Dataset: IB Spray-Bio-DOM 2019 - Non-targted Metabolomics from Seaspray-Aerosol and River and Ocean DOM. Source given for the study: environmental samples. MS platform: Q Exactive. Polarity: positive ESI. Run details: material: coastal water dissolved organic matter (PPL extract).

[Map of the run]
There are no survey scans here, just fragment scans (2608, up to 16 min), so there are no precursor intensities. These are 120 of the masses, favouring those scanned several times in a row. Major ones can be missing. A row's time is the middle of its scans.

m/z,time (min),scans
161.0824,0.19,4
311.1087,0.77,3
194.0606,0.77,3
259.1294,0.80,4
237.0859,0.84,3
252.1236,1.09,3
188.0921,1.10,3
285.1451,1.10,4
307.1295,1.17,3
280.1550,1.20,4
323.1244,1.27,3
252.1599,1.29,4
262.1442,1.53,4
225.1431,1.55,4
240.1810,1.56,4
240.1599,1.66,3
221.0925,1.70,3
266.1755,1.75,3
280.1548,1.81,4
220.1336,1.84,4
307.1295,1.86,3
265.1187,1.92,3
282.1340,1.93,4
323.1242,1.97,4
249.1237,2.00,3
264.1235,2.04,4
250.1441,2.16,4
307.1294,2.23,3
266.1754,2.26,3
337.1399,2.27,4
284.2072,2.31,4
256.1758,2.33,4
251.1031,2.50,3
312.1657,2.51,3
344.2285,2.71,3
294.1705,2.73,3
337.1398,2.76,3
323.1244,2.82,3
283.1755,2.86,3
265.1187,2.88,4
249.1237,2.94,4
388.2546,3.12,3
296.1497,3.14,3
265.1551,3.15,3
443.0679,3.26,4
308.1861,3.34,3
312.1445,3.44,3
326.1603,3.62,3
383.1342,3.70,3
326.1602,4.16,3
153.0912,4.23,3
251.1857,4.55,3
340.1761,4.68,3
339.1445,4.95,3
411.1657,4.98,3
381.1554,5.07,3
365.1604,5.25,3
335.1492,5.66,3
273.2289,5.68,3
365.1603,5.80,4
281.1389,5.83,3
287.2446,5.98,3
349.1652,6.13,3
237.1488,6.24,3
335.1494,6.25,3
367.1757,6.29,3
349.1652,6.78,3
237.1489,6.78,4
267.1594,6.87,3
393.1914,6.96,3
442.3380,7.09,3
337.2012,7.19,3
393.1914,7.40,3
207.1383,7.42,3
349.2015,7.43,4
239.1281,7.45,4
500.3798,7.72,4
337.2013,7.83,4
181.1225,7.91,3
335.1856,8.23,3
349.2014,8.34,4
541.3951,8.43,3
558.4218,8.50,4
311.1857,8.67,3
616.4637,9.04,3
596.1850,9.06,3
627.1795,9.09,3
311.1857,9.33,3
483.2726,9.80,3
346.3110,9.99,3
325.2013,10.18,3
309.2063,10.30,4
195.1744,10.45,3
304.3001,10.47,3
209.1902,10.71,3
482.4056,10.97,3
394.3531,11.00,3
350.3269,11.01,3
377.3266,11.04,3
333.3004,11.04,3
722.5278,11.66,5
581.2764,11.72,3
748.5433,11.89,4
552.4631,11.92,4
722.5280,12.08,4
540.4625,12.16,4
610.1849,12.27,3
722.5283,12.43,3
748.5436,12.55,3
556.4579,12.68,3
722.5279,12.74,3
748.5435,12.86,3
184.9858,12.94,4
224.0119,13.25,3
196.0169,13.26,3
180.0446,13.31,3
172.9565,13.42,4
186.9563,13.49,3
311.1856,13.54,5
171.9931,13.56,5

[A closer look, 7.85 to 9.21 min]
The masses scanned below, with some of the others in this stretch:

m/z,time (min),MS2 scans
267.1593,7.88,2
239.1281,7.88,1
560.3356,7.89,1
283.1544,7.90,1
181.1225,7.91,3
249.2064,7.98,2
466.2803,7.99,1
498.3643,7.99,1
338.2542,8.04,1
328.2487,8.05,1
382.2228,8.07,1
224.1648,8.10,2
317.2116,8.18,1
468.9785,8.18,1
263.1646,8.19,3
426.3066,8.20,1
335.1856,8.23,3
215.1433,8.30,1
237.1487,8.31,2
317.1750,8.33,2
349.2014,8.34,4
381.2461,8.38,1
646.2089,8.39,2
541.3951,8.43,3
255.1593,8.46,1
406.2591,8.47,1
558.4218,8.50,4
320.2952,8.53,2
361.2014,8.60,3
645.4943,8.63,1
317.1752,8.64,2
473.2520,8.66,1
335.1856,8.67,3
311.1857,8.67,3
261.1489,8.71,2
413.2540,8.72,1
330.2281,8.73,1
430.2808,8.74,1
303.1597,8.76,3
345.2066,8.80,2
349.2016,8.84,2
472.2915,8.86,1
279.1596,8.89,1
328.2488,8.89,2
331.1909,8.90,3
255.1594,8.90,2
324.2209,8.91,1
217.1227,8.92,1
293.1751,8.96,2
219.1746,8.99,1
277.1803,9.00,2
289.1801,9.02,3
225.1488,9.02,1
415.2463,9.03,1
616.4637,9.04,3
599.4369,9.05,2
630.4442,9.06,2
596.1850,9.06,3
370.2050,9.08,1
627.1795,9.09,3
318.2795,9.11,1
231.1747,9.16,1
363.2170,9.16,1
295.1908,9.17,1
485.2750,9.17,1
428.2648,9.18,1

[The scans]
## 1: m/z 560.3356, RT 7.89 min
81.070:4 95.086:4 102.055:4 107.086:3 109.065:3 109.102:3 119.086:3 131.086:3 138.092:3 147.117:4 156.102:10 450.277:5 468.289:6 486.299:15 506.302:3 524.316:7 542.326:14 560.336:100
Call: Tentative formulas, best first: C28H51NO8P+, score 0.89; C33H47NNaO5+, score 0.09. The first would be C28H50NO8P as [M+H]+. Assuming C28H51NO8P+: peaks explained: 542.326 C28H49NO7P+, 486.299 C25H45NO6P+, 468.289 C25H43NO5P+, 450.277 C25H41NO4P+, 156.102 C8H14NO2+, 147.117 C11H15+, 138.092 C8H12NO+, 131.086 C10H11+, 119.086 C9H11+, 109.102 C8H13+, 109.065 C7H9O+, 107.086 C8H11+, 102.055 C4H8NO2+, 95.086 C7H11+, 81.070 C6H9+. Neutral losses: H2O to 542.326.

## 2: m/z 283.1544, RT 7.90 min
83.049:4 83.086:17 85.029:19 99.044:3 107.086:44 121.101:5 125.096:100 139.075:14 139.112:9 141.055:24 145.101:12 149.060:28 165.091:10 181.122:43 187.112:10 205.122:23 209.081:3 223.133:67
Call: C15H23O5+; most likely C15H22O5 as [M+H]+. No structure assigned. Estimated probability 0.89.
Peak assignments:
83.049: C5H7O+
83.086: C6H11+
85.029: C4H5O2+
107.086: C8H11+
121.101: C9H13+
125.096: C8H13O+
139.075: C8H11O2+
139.112: C9H15O+
141.055: C7H9O3+
145.101: C11H13+
149.060: C9H9O2+
165.091: C10H13O2+
181.122: C11H17O2+
187.112: C13H15O+
205.122: C13H17O2+ (loss of C2H6O3)
223.133: C13H19O3+ (loss of C2H4O2)

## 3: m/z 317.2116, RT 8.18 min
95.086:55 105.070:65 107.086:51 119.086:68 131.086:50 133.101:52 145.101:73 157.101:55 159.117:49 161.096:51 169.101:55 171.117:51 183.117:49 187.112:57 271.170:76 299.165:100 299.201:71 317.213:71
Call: C20H29O3+; most likely C20H28O3 as [M+H]+. No structure assigned. Estimated probability 0.71.
Peak assignments:
95.086: C7H11+
105.070: C8H9+
107.086: C8H11+
119.086: C9H11+
131.086: C10H11+
133.101: C10H13+
145.101: C11H13+
157.101: C12H13+
159.117: C12H15+
161.096: C11H13O+
169.101: C13H13+
171.117: C13H15+
183.117: C14H15+
187.112: C13H15O+
271.170: C18H23O2+ (loss of C2H6O)
299.201: C20H27O2+ (loss of H2O)
317.213: precursor

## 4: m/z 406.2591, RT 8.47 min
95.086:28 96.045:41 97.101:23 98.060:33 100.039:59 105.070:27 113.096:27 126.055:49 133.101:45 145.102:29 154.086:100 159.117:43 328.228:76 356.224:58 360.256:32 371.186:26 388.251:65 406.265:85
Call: Fragments with one fitting formula: 159.117 C12H15+, 154.086 C8H12NO2+, 145.102 C11H13+, 133.101 C10H13+, 126.055 C6H8NO2+, 113.096 C7H13O+, 105.070 C8H9+, 100.039 C4H6NO2+, 98.060 C5H8NO+, 97.101 C7H13+, 96.045 C5H6NO+, 95.086 C7H11+.

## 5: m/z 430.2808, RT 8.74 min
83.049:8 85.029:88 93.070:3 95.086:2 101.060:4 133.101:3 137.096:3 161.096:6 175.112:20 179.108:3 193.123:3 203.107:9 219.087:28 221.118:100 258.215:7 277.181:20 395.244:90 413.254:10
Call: Composition C22H40NO7+; not identified further. Estimated probability 0.91.
Peak assignments:
83.049: C5H7O+
85.029: C4H5O2+
161.096: C11H13O+
175.112: C12H15O+
203.107: C13H15O2+
219.087: C9H15O6+
221.118: C13H17O3+
395.244: C22H35O6+ (loss of H2O + NH3)
413.254: C22H37O7+ (loss of NH3)

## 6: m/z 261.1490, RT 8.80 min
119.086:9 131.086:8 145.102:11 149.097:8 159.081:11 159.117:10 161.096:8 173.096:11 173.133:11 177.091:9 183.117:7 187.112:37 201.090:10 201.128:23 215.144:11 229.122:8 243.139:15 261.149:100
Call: Composition C16H21O3+; not identified further. Estimated probability 1.00.
Peak assignments:
119.086: C9H11+
131.086: C10H11+
145.102: C11H13+
149.097: C10H13O+
159.081: C11H11O+
159.117: C12H15+
161.096: C11H13O+
173.096: C12H13O+ (loss of C4H8O2)
173.133: C13H17+ (loss of C3H4O3)
177.091: C11H13O2+ (loss of C5H8O)
183.117: C14H15+ (loss of C2H6O3)
187.112: C13H15O+ (loss of C3H6O2)
201.128: C14H17O+ (loss of C2H4O2)
215.144: C15H19O+ (loss of CH2O2)
229.122: C15H17O2+ (loss of CH4O)
243.139: C16H19O2+ (loss of H2O)
261.149: precursor

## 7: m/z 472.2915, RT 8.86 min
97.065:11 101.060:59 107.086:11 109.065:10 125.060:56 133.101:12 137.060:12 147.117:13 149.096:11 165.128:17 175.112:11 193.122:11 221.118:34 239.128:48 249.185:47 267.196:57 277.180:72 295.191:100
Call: C24H42NO8+; most likely C24H38O8 as [M+NH4]+. No structure assigned. Estimated probability 0.93.
Peak assignments:
97.065: C6H9O+
101.060: C5H9O2+
107.086: C8H11+
109.065: C7H9O+
125.060: C7H9O2+
133.101: C10H13+
137.060: C8H9O2+
147.117: C11H15+
149.096: C10H13O+
165.128: C11H17O+
175.112: C12H15O+
193.122: C12H17O2+
221.118: C13H17O3+
239.128: C13H19O4+
249.185: C16H25O2+
267.196: C16H27O3+
277.180: C17H25O3+
295.191: C17H27O4+

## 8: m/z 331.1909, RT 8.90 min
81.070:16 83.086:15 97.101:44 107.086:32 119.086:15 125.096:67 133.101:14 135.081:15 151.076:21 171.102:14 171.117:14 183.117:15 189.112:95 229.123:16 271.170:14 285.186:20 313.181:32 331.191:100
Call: Composition C20H27O4+; not identified further. Estimated probability 1.00.
Peak assignments:
81.070: C6H9+
83.086: C6H11+
97.101: C7H13+
107.086: C8H11+
119.086: C9H11+
125.096: C8H13O+
133.101: C10H13+
135.081: C9H11O+
151.076: C9H11O2+
171.102: C9H15O3+
171.117: C13H15+
183.117: C14H15+
189.112: C9H17O4+
229.123: C15H17O2+
271.170: C18H23O2+ (loss of C2H4O2)
285.186: C19H25O2+ (loss of CH2O2)
313.181: C20H25O3+ (loss of H2O)
331.191: precursor

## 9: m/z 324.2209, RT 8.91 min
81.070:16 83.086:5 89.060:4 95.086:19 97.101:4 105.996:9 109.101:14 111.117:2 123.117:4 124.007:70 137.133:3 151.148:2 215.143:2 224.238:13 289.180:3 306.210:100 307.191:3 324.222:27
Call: C15H34NO4S+; most likely C15H33NO4S as [M+H]+. No structure assigned. Estimated probability 0.97.
Peak assignments:
81.070: C6H9+
83.086: C6H11+
95.086: C7H11+
97.101: C7H13+
105.996: C2H4NO2S+
109.101: C8H13+
124.007: C2H6NO3S+
224.238: C15H30N+
306.210: C15H32NO3S+ (loss of H2O)
324.222: precursor
Structure candidates for C15H33NO4S [M+H]+, most likely first:
CCCCCCCCCCCCC(O)C(N)CS(=O)(=O)O (in silico) 0.13
CC(C)CCCCCCCCCC(O)C(N)CS(=O)(=O)O (in silico) 0.03
none of these 0.84

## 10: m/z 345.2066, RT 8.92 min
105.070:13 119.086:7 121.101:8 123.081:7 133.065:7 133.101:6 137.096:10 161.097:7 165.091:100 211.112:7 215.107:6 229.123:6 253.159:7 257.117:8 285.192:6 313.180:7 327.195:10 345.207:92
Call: Composition C21H29O4+; not identified further. Estimated probability 1.00.
Peak assignments:
105.070: C8H9+
119.086: C9H11+
121.101: C9H13+
123.081: C8H11O+
133.065: C9H9O+
133.101: C10H13+
137.096: C9H13O+
161.097: C11H13O+
165.091: C10H13O2+
211.112: C15H15O+
215.107: C14H15O2+
229.123: C15H17O2+
253.159: C18H21O+ (loss of C3H8O3)
257.117: C16H17O3+ (loss of C5H12O)
313.180: C20H25O3+ (loss of CH4O)
327.195: C21H27O3+ (loss of H2O)
345.207: precursor

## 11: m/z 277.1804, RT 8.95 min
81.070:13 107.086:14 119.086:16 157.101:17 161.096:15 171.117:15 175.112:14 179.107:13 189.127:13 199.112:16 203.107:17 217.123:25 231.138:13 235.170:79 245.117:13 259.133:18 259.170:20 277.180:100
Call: Composition C17H25O3+; not identified further. Estimated probability 0.99.
Peak assignments:
81.070: C6H9+
107.086: C8H11+
119.086: C9H11+
157.101: C12H13+
161.096: C11H13O+
171.117: C13H15+
175.112: C12H15O+
179.107: C11H15O2+ (loss of C6H10O)
189.127: C13H17O+ (loss of C4H8O2)
199.112: C14H15O+
203.107: C13H15O2+ (loss of C4H10O)
217.123: C14H17O2+ (loss of C3H8O)
231.138: C15H19O2+ (loss of C2H6O)
235.170: C15H23O2+ (loss of C2H2O)
259.170: C17H23O2+ (loss of H2O)
277.180: precursor

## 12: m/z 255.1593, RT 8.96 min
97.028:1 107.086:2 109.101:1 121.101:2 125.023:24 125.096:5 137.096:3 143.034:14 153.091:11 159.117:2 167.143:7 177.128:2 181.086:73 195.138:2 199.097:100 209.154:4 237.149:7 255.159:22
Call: Composition C14H23O4+; not identified further. Estimated probability 0.99.
Peak assignments:
125.023: C6H5O3+
125.096: C8H13O+
143.034: C6H7O4+
153.091: C9H13O2+
167.143: C11H19O+ (loss of C3H4O3)
181.086: C10H13O3+ (loss of C4H10O)
199.097: C10H15O4+ (loss of C4H8)
209.154: C13H21O2+ (loss of CH2O2)
237.149: C14H21O3+ (loss of H2O)
255.159: precursor

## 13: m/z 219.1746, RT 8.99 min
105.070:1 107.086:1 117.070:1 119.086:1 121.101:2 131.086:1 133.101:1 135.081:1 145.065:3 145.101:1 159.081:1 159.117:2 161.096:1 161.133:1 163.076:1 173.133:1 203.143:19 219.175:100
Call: Composition C15H23O+; not identified further. Estimated probability 1.00.
Peak assignments:
105.070: C8H9+
107.086: C8H11+
117.070: C9H9+
119.086: C9H11+
121.101: C9H13+ (loss of C6H10O)
131.086: C10H11+ (loss of C5H12O)
133.101: C10H13+ (loss of C5H10O)
135.081: C9H11O+ (loss of C6H12)
145.101: C11H13+ (loss of C4H10O)
159.117: C12H15+ (loss of C3H8O)
161.096: C11H13O+ (loss of C4H10)
161.133: C12H17+ (loss of C3H6O)
173.133: C13H17+ (loss of C2H6O)
203.143: C14H19O+ (loss of CH4)
219.175: precursor

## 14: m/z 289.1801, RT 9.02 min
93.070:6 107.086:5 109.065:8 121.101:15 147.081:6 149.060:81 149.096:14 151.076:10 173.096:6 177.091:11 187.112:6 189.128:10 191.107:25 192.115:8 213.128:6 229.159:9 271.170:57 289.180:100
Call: Composition C18H25O3+; not identified further. Estimated probability 1.00.
Peak assignments:
93.070: C7H9+
107.086: C8H11+
109.065: C7H9O+
121.101: C9H13+
147.081: C10H11O+
149.060: C9H9O2+
149.096: C10H13O+
151.076: C9H11O2+
173.096: C12H13O+
177.091: C11H13O2+
187.112: C13H15O+
189.128: C13H17O+
191.107: C12H15O2+ (loss of C6H10O)
213.128: C15H17O+ (loss of C3H8O2)
229.159: C16H21O+ (loss of C2H4O2)
271.170: C18H23O2+ (loss of H2O)
289.180: precursor

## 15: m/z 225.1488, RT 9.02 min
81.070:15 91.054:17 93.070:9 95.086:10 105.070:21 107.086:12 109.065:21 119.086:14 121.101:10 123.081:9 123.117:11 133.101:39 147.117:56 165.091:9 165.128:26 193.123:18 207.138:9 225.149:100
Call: C13H21O3+; most likely C13H20O3 as [M+H]+. No structure assigned. Estimated probability 0.93.
Peak assignments:
81.070: C6H9+
91.054: C7H7+
93.070: C7H9+
95.086: C7H11+
105.070: C8H9+
107.086: C8H11+
109.065: C7H9O+
119.086: C9H11+
121.101: C9H13+
123.081: C8H11O+
123.117: C9H15+
133.101: C10H13+ (loss of C3H8O3)
147.117: C11H15+ (loss of C2H6O3)
165.091: C10H13O2+ (loss of C3H8O)
165.128: C11H17O+ (loss of C2H4O2)
193.123: C12H17O2+ (loss of CH4O)
207.138: C13H19O2+ (loss of H2O)
225.149: precursor
Structure candidates for C13H20O3 [M+H]+, most likely first:
Methyl jasmonate, CCC=CCC1C(=O)CCC1CC(=O)OC 0.21
none of these 0.79

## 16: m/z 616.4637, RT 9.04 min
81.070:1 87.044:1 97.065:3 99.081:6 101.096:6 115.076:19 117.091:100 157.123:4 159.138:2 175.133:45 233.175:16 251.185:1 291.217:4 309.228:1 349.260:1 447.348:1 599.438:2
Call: [M+NH4]+ of C30H62O11: PPG (10), CC(O)COC(C)COC(C)COC(C)COC(C)COC(C)COC(C)COC(C)COC(C)COC(C)CO, or an isomer much like it. Estimated probability 0.95. Likely class: Organooxygen compounds.
Peak assignments:
99.081: C6H11O+
101.096: C6H13O+
115.076: C6H11O2+
117.091: C6H13O2+
175.133: C9H19O3+
233.175: C12H25O4+
291.217: C15H31O5+
Structure candidates for C30H62O11 [M+NH4]+, most likely first:
PPG (10), CC(O)COC(C)COC(C)COC(C)COC(C)COC(C)COC(C)COC(C)COC(C)COC(C)CO 0.48
CC(O)COC(C)COC(C)COC(C)COC(C)COCC(C)OCC(C)OCC(C)OCC(C)OCC(C)O 0.10
none of these 0.42

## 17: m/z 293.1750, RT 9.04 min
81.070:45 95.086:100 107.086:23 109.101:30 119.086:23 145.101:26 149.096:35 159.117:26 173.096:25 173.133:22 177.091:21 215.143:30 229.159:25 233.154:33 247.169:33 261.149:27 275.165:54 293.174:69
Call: Composition C17H25O4+; not identified further. Estimated probability 1.00.
Peak assignments:
81.070: C6H9+
95.086: C7H11+
107.086: C8H11+
109.101: C8H13+
119.086: C9H11+
145.101: C11H13+
149.096: C10H13O+
159.117: C12H15+
173.096: C12H13O+
173.133: C13H17+
177.091: C11H13O2+
215.143: C15H19O+ (loss of C2H6O3)
229.159: C16H21O+ (loss of CH2O2 + H2O)
233.154: C15H21O2+ (loss of C2H4O2)
247.169: C16H23O2+ (loss of CH2O2)
261.149: C16H21O3+ (loss of CH4O)
275.165: C17H23O3+ (loss of H2O)
293.174: precursor

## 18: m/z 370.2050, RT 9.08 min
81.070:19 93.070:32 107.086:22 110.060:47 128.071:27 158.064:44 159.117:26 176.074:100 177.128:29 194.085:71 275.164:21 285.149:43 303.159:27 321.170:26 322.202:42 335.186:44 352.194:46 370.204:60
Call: Composition C19H32NO4S+; not identified further. Estimated probability 0.96.
Peak assignments:
81.070: C6H9+
93.070: C7H9+
107.086: C8H11+
110.060: C6H8NO+
128.071: C6H10NO2+
158.064: C7H12NOS+
159.117: C12H15+
176.074: C7H14NO2S+
177.128: C12H17O+
194.085: C7H16NO3S+
275.164: C17H23O3+
322.202: C18H28NO4+ (loss of CH4S)
352.194: C19H30NO3S+ (loss of H2O)
370.204: precursor

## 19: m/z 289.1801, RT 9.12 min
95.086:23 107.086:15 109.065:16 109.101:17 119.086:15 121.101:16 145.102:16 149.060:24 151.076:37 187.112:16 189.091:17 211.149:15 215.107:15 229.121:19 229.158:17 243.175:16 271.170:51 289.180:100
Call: Composition C18H25O3+; not identified further. Estimated probability 1.00.
Peak assignments:
95.086: C7H11+
107.086: C8H11+
109.065: C7H9O+
109.101: C8H13+
119.086: C9H11+
121.101: C9H13+
145.102: C11H13+
149.060: C9H9O2+
151.076: C9H11O2+
187.112: C13H15O+
189.091: C12H13O2+
211.149: C16H19+ (loss of C2H6O3)
215.107: C14H15O2+ (loss of C4H10O)
229.158: C16H21O+ (loss of C2H4O2)
243.175: C17H23O+ (loss of CH2O2)
271.170: C18H23O2+ (loss of H2O)
289.180: precursor

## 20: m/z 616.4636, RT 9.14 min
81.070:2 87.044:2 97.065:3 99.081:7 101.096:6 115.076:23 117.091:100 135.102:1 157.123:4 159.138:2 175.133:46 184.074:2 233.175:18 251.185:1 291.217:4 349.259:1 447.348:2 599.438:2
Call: [M+NH4]+ of C30H62O11: PPG (10), CC(O)COC(C)COC(C)COC(C)COC(C)COC(C)COC(C)COC(C)COC(C)COC(C)CO, or an isomer much like it. Estimated probability 0.95. Likely class: Organooxygen compounds.
Peak assignments:
99.081: C6H11O+
101.096: C6H13O+
115.076: C6H11O2+
117.091: C6H13O2+
175.133: C9H19O3+
233.175: C12H25O4+
Structure candidates for C30H62O11 [M+NH4]+, most likely first:
PPG (10), CC(O)COC(C)COC(C)COC(C)COC(C)COC(C)COC(C)COC(C)COC(C)COC(C)CO 0.48
CC(O)COC(C)COC(C)COC(C)COC(C)COCC(C)OCC(C)OCC(C)OCC(C)OCC(C)O 0.10
none of these 0.42

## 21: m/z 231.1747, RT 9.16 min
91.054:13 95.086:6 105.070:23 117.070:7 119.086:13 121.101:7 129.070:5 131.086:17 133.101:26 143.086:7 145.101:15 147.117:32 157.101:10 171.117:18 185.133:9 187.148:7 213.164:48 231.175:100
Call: Composition C16H23O+; not identified further. Estimated probability 1.00.
Peak assignments:
91.054: C7H7+
95.086: C7H11+
105.070: C8H9+
117.070: C9H9+
119.086: C9H11+
121.101: C9H13+
129.070: C10H9+
131.086: C10H11+
133.101: C10H13+ (loss of C6H10O)
143.086: C11H11+ (loss of C5H12O)
145.101: C11H13+ (loss of C5H10O)
147.117: C11H15+ (loss of C5H8O)
157.101: C12H13+ (loss of C4H10O)
171.117: C13H15+ (loss of C3H8O)
185.133: C14H17+ (loss of C2H6O)
187.148: C14H19+ (loss of C2H4O)
213.164: C16H21+ (loss of H2O)
231.175: precursor

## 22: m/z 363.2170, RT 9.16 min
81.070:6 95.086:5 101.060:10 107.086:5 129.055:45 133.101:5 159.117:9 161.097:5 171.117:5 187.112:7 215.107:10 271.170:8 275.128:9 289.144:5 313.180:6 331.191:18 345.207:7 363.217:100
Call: C21H31O5+; most likely C21H30O5 as [M+H]+. No structure assigned. Estimated probability 0.85.
Peak assignments:
81.070: C6H9+
95.086: C7H11+
101.060: C5H9O2+
107.086: C8H11+
129.055: C6H9O3+
133.101: C10H13+
159.117: C12H15+
161.097: C11H13O+
171.117: C13H15+
187.112: C13H15O+
215.107: C14H15O2+
271.170: C18H23O2+ (loss of C3H8O3)
275.128: C16H19O4+ (loss of C5H12O)
289.144: C17H21O4+ (loss of C4H10O)
313.180: C20H25O3+
331.191: C20H27O4+ (loss of CH4O)
345.207: C21H29O4+ (loss of H2O)
363.217: precursor

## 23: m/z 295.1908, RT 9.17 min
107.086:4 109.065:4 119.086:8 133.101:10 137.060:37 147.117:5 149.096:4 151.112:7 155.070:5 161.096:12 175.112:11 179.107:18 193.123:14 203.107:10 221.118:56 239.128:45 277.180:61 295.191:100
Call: Composition C17H27O4+; not identified further. Estimated probability 0.99.
Peak assignments:
107.086: C8H11+
109.065: C7H9O+
119.086: C9H11+
133.101: C10H13+
137.060: C8H9O2+
147.117: C11H15+
149.096: C10H13O+
151.112: C10H15O+
155.070: C8H11O3+
161.096: C11H13O+
175.112: C12H15O+
179.107: C11H15O2+
193.123: C12H17O2+
221.118: C13H17O3+ (loss of C4H10O)
239.128: C13H19O4+ (loss of C4H8)
277.180: C17H25O3+ (loss of H2O)
295.191: precursor

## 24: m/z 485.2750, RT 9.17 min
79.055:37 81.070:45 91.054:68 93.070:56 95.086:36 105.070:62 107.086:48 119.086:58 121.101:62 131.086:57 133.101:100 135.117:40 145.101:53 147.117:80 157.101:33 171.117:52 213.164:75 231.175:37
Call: A weak lead: MGMG 16:4, C25H40O9, [M+H]+. Estimated probability 0.60.
Peak assignments:
79.055: C6H7+
81.070: C6H9+
91.054: C7H7+
93.070: C7H9+
95.086: C7H11+
105.070: C8H9+
107.086: C8H11+
119.086: C9H11+
121.101: C9H13+
131.086: C10H11+
133.101: C10H13+
135.117: C10H15+
145.101: C11H13+
147.117: C11H15+
157.101: C12H13+
171.117: C13H15+
213.164: C16H21+
231.175: C16H23O+

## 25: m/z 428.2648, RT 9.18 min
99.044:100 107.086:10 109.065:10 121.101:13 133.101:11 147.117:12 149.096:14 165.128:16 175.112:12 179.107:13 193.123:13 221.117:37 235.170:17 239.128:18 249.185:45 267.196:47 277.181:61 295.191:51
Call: Composition C22H38NO7+; not identified further. Estimated probability 1.00.
Peak assignments:
99.044: C5H7O2+
107.086: C8H11+
109.065: C7H9O+
121.101: C9H13+
133.101: C10H13+
147.117: C11H15+
149.096: C10H13O+
165.128: C11H17O+
175.112: C12H15O+
179.107: C11H15O2+
193.123: C12H17O2+
221.117: C13H17O3+
235.170: C15H23O2+
239.128: C13H19O4+
249.185: C16H25O2+
267.196: C16H27O3+
277.181: C17H25O3+
295.191: C17H27O4+

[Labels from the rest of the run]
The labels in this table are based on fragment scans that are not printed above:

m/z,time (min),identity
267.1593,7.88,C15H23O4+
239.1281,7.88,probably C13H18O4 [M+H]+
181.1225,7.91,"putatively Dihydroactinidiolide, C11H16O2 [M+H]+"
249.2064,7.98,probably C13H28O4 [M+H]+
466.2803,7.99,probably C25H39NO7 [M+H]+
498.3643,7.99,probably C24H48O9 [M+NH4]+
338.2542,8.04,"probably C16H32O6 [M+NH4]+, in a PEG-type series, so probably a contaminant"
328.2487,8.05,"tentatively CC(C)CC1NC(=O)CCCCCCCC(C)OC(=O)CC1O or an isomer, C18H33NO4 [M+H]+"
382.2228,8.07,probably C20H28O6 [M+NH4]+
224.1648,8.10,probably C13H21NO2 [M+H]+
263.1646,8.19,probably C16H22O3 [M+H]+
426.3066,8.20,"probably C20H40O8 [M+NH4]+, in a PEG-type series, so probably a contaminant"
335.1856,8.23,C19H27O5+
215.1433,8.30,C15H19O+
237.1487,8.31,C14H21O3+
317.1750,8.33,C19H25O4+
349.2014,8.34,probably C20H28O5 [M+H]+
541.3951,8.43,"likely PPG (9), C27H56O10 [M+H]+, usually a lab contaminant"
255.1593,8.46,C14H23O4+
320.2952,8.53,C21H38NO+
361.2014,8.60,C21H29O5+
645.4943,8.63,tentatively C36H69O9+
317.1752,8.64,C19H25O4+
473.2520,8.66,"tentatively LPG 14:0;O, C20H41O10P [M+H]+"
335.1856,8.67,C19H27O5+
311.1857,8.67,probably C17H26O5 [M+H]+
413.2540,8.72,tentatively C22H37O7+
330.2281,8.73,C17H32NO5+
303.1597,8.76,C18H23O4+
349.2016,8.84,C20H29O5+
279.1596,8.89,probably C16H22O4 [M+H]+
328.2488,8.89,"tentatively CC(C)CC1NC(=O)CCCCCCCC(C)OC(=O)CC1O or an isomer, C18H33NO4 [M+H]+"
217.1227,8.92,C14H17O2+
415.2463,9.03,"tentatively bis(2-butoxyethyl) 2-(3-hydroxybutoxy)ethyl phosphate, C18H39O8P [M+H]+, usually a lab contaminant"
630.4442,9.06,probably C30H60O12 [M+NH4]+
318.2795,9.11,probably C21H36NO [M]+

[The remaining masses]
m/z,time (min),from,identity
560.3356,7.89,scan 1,unknown
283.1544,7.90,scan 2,probably C15H22O5 [M+H]+
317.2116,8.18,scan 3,probably C20H28O3 [M+H]+
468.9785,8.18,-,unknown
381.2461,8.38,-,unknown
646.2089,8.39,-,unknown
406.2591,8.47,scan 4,unknown
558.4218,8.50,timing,"probably [M+NH4]+ of the molecule that gives 541.3951 (likely PPG (9)), usually a lab contaminant"
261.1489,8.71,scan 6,C16H21O3+
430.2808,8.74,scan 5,C22H40NO7+
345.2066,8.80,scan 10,C21H29O4+
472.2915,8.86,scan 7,probably C24H38O8 [M+NH4]+
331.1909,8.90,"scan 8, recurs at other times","C20H27O4+ (perhaps background, or a peak's tail)"
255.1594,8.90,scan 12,C14H23O4+
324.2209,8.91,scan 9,probably C15H33NO4S [M+H]+
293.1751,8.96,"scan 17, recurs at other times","C17H25O4+ (perhaps background, or a peak's tail)"
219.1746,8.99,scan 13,C15H23O+
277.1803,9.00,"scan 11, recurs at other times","C17H25O3+ (perhaps background, or a peak's tail)"
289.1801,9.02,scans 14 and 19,C18H25O3+
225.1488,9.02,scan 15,probably C13H20O3 [M+H]+
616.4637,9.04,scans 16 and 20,"PPG (10) or an isomer, C30H62O11 [M+NH4]+, usually a lab contaminant"
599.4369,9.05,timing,"probably [M+H]+ of the molecule that gives 616.4637 (PPG (10) or an isomer), usually a lab contaminant"
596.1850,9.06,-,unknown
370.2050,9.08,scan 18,C19H32NO4S+
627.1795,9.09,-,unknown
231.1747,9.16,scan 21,C16H23O+
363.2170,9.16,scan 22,probably C21H30O5 [M+H]+
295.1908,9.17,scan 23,C17H27O4+
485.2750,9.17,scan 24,"tentatively MGMG 16:4, C25H40O9 [M+H]+"
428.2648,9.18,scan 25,C22H38NO7+

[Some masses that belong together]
- At 8.43 min, 2 masses probably come from one molecule, likely PPG (9) (C27H56O10), usually a lab contaminant: 541.3951 [M+H]+ and 558.4218 [M+NH4]+.
- At 9.04 min, 2 masses probably come from one molecule, PPG (10) or an isomer (C30H62O11), usually a lab contaminant: 616.4637 [M+NH4]+ and 599.4369 [M+H]+.